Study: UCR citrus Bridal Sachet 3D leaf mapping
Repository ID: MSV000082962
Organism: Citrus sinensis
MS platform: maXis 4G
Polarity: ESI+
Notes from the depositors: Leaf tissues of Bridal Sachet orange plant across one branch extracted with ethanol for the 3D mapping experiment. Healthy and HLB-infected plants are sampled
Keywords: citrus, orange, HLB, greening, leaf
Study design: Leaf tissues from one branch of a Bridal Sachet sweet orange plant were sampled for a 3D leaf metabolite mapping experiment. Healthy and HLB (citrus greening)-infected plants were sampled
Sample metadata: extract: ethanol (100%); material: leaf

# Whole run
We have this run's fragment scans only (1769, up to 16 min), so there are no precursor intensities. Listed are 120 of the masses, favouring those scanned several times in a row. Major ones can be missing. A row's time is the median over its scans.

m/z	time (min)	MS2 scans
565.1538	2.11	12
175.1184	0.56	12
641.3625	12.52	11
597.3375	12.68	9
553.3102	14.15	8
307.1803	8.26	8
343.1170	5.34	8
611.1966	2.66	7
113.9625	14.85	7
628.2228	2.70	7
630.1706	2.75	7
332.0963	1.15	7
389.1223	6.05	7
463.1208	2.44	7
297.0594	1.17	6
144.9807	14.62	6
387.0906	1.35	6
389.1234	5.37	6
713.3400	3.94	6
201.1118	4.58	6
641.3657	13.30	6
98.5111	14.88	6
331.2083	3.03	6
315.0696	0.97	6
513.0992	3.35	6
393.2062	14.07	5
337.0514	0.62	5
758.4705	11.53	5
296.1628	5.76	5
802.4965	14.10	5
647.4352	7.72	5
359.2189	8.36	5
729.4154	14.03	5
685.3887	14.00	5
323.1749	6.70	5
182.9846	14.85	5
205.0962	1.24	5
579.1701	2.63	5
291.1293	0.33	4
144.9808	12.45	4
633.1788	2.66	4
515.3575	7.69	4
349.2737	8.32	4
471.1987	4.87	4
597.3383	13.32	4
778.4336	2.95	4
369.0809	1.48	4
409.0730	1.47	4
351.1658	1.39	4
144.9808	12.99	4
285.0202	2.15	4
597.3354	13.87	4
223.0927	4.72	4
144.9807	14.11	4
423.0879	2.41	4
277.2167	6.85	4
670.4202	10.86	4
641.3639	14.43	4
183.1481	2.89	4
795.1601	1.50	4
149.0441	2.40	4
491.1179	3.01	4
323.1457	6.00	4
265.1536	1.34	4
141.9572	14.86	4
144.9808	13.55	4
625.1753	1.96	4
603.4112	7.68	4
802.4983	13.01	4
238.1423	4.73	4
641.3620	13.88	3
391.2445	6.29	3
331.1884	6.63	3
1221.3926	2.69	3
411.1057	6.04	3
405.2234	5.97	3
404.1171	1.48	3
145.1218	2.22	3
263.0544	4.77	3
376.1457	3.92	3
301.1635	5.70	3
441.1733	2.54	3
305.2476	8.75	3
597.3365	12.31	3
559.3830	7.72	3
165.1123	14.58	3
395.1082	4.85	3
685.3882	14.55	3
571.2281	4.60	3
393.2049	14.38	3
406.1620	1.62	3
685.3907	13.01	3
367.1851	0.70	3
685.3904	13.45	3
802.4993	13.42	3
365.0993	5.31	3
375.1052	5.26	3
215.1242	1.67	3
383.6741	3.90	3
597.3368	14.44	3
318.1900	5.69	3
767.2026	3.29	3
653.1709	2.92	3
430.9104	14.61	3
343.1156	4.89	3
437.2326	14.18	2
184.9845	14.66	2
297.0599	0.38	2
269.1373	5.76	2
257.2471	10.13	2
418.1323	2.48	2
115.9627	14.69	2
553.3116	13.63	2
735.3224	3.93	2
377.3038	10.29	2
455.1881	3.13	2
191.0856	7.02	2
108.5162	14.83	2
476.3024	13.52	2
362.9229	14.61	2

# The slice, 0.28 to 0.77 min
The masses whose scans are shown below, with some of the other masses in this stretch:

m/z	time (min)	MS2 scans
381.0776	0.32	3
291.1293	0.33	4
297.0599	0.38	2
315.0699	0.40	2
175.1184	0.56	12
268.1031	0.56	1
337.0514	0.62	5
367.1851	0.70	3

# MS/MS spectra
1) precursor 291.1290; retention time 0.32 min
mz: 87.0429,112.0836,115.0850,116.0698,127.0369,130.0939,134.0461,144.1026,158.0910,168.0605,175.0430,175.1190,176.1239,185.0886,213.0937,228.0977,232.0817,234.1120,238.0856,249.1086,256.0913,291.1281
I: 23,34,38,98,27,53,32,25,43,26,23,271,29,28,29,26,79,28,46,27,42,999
Tentative composition C10H19N4O6+. Class: Carboxylic acids and derivatives.
Assigned peaks:
87.0429: C4H7O2+
115.0850: C5H11N2O+
116.0698: C5H10NO2+
144.1026: C7H14NO2+
158.0910: C6H12N3O2+
168.0605: C3H10N3O5+
175.1190: C6H15N4O2+
228.0977: C9H14N3O4+ (CH5NO2 lost)
232.0817: C9H14NO6+ (CH5N3 lost)
249.1086: C9H17N2O6+ (CH2N2 lost)
256.0913: C10H14N3O5+ (H2O + NH3 lost)
291.1281: precursor
Ranked candidates for C10H18N4O6 [M+H]+:
Argininosuccinic acid, N=C(NCCCC(N)C(=O)O)NC(CC(=O)O)C(=O)O, p=0.25
NC(N)=NCCCC(NC(CC(=O)O)C(=O)O)C(=O)O, p=0.08
N=C(N)NCCCC(NC(=O)CC(O)C(=O)O)C(=O)O, p=0.08
N2-(3-Carboxy-2-hydroxy-1-oxopropyl)arginine, N=C(N)NCCCC(NC(=O)C(O)CC(=O)O)C(=O)O, p=0.04
something else, p=0.55

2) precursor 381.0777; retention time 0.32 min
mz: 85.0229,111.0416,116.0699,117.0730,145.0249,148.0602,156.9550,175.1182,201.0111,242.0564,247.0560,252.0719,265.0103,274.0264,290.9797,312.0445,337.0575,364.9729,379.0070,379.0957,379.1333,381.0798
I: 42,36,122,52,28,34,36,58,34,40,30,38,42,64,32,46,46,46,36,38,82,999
Tentative composition C12H22KO11+. Another ion of the same compound would help confirm this.

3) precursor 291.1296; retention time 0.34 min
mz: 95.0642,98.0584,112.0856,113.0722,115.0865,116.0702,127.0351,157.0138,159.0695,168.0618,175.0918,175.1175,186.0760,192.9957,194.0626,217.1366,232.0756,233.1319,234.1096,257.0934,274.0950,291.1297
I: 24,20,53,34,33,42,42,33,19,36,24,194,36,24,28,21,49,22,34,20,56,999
Likely formula C10H18N4O6 ([M+H]+, ion C10H19N4O6+). A better scan would help confirm this.
Assigned peaks:
112.0856: C5H10N3+
115.0865: C5H11N2O+
116.0702: C5H10NO2+
157.0138: C6H5O5+
168.0618: C3H10N3O5+
175.1175: C6H15N4O2+
186.0760: C8H12NO4+
291.1297: precursor
Ranked candidates for C10H18N4O6 [M+H]+:
NC(N)=NCCCC(NC(CC(=O)O)C(=O)O)C(=O)O, p=0.14
Argininosuccinic acid, N=C(NCCCC(N)C(=O)O)NC(CC(=O)O)C(=O)O, p=0.06
N2-(3-Carboxy-2-hydroxy-1-oxopropyl)arginine, N=C(N)NCCCC(NC(=O)C(O)CC(=O)O)C(=O)O, p=0.04
N=C(N)NCCCC(NC(=O)CC(O)C(=O)O)C(=O)O, p=0.03
something else, p=0.73

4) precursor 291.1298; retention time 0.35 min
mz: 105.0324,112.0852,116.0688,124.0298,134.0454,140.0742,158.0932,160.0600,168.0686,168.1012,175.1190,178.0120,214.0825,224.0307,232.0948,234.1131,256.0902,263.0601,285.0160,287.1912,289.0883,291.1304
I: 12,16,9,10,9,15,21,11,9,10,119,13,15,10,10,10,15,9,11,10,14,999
Tentative composition C10H19N4O6+. Class: Carboxylic acids and derivatives.
Assigned peaks:
105.0324: C7H5O+
112.0852: C5H10N3+
134.0454: C4H8NO4+
160.0600: C6H10NO4+
168.1012: C9H14NO2+
175.1190: C6H15N4O2+
214.0825: C8H12N3O4+ (C2H7NO2 lost)
256.0902: C10H14N3O5+ (H2O + NH3 lost)
291.1304: precursor
Ranked candidates for C10H18N4O6 [M+H]+:
NC(N)=NCCCC(NC(CC(=O)O)C(=O)O)C(=O)O, p=0.18
Argininosuccinic acid, N=C(NCCCC(N)C(=O)O)NC(CC(=O)O)C(=O)O, p=0.13
N2-(3-Carboxy-2-hydroxy-1-oxopropyl)arginine, N=C(N)NCCCC(NC(=O)C(O)CC(=O)O)C(=O)O, p=0.06
N=C(N)NCCCC(NC(=O)CC(O)C(=O)O)C(=O)O, p=0.05
something else, p=0.58

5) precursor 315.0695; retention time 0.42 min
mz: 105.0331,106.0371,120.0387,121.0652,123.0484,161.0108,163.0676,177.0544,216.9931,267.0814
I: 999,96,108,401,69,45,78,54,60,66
Tentative composition C13H15O9+. Another ion of the same compound would help confirm this.
Assigned peaks:
105.0331: C7H5O+
121.0652: C8H9O+
177.0544: C10H9O3+

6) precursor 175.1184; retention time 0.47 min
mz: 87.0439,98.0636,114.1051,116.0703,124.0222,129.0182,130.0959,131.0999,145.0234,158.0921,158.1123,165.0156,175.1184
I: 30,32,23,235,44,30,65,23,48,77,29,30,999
[M+H]+ of C6H14N4O2; a weak lead is Arginine, NC(N)=NCCCC(N)C(=O)O or something close to it. Class: Carboxylic acids and derivatives.
Assigned peaks:
87.0439: C4H7O2+ (C2H8N4 lost)
116.0703: C5H10NO2+ (CH5N3 lost)
130.0959: C5H12N3O+ (CH3NO lost)
158.0921: C6H12N3O2+ (NH3 lost)
175.1184: precursor
Ranked candidates for C6H14N4O2 [M+H]+:
Arginine, NC(N)=NCCCC(N)C(=O)O, p=0.43
3-amino-5-(diaminomethylideneamino)pentanoic acid, N=C(N)NCCC(N)CC(=O)O, p=0.04
something else, p=0.53

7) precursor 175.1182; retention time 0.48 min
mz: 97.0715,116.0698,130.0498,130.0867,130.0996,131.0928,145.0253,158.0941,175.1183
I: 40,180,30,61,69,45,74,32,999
The ion is C6H15N4O2+. A better scan would help confirm this.

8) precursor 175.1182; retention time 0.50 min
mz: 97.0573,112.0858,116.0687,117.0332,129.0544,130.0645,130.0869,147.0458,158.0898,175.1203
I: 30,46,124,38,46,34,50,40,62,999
By mass alone: 130.0869 C6H12NO2+, 116.0687 C5H10NO2+.

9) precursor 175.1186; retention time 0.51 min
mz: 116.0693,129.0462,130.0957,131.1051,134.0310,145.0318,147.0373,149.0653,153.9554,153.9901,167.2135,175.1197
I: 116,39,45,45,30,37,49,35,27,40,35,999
[M+H]+ of C6H14N4O2; best candidate, uncertain: Arginine, NC(N)=NCCCC(N)C(=O)O.

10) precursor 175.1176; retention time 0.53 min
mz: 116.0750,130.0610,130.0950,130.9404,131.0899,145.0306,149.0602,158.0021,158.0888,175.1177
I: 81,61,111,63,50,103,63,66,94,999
The ion is C6H15N4O2+. A better scan would help confirm this.

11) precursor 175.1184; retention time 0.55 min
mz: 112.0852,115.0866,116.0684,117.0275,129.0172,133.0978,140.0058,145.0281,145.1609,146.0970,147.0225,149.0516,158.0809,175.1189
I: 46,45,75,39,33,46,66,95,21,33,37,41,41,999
The ion is C6H15N4O2+. A better scan would help confirm this.

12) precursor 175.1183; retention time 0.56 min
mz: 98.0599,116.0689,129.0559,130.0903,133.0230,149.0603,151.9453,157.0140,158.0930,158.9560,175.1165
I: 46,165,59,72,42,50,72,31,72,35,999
[M+H]+ of C6H14N4O2; best candidate, uncertain: Arginine, NC(N)=NCCCC(N)C(=O)O.

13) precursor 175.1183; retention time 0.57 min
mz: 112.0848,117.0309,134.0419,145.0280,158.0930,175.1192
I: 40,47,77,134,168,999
Tentative composition C6H15N4O2+.

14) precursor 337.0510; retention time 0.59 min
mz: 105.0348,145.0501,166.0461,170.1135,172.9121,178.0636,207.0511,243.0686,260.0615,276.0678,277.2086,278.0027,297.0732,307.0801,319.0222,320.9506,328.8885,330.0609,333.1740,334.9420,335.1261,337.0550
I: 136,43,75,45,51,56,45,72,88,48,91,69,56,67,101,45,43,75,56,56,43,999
The ion is C13H14NaO9+. Another ion of the same compound would help confirm this.

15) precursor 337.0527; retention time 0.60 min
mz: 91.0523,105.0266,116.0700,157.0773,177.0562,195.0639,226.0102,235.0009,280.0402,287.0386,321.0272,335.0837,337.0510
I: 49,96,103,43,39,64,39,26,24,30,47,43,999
The ion is C13H14NaO9+. Another ion of the same compound would help confirm this.

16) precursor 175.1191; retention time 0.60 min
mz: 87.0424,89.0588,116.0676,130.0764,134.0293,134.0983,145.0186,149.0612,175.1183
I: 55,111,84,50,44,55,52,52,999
The ion is C6H15N4O2+. A better scan would help confirm this.

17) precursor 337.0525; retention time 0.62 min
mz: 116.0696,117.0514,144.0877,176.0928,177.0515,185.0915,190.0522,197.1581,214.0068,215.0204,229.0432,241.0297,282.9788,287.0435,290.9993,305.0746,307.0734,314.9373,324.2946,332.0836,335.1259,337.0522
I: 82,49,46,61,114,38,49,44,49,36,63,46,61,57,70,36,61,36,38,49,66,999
The ion is C13H14NaO9+. Another ion of the same compound would help confirm this.

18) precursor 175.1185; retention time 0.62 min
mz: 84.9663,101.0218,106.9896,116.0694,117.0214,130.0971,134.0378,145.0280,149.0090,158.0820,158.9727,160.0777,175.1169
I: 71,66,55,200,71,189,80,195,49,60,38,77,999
[M+H]+ of C6H14N4O2; best candidate, uncertain: Arginine, NC(N)=NCCCC(N)C(=O)O.

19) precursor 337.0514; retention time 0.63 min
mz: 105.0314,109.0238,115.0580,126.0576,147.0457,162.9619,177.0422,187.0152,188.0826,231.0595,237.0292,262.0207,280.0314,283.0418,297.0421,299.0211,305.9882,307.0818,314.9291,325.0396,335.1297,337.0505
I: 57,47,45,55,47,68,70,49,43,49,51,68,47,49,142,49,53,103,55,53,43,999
The ion is C13H14NaO9+. Another ion of the same compound would help confirm this.

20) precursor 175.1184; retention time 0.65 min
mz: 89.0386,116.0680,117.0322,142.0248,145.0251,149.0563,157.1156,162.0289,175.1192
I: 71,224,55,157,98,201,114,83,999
The ion is C6H15N4O2+. A better scan would help confirm this.

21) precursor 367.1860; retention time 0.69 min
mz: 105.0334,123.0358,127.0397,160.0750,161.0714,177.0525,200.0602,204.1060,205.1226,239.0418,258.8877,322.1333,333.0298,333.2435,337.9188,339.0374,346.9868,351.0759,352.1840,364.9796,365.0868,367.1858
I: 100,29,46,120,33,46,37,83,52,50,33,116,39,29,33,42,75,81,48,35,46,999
The ion is C18H27N2O6+. A better scan would help confirm this.

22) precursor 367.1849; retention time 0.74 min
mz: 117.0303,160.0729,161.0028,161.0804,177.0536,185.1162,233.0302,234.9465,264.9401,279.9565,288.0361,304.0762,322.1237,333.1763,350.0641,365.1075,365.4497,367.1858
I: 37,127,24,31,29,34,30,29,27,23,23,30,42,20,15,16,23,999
The ion is C18H27N2O6+. A better scan would help confirm this.

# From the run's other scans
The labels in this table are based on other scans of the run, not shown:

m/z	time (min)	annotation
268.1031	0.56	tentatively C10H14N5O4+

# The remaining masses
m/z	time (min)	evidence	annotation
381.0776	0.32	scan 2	tentatively C12H22KO11+
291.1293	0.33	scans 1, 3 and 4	probably C10H18N4O6 [M+H]+
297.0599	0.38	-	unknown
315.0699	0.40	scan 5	tentatively C13H15O9+
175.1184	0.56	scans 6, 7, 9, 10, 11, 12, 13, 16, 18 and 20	tentatively Arginine or an isomer, C6H14N4O2 [M+H]+
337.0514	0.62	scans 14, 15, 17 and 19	probably C13H14NaO9+
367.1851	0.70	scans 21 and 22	probably C18H27N2O6+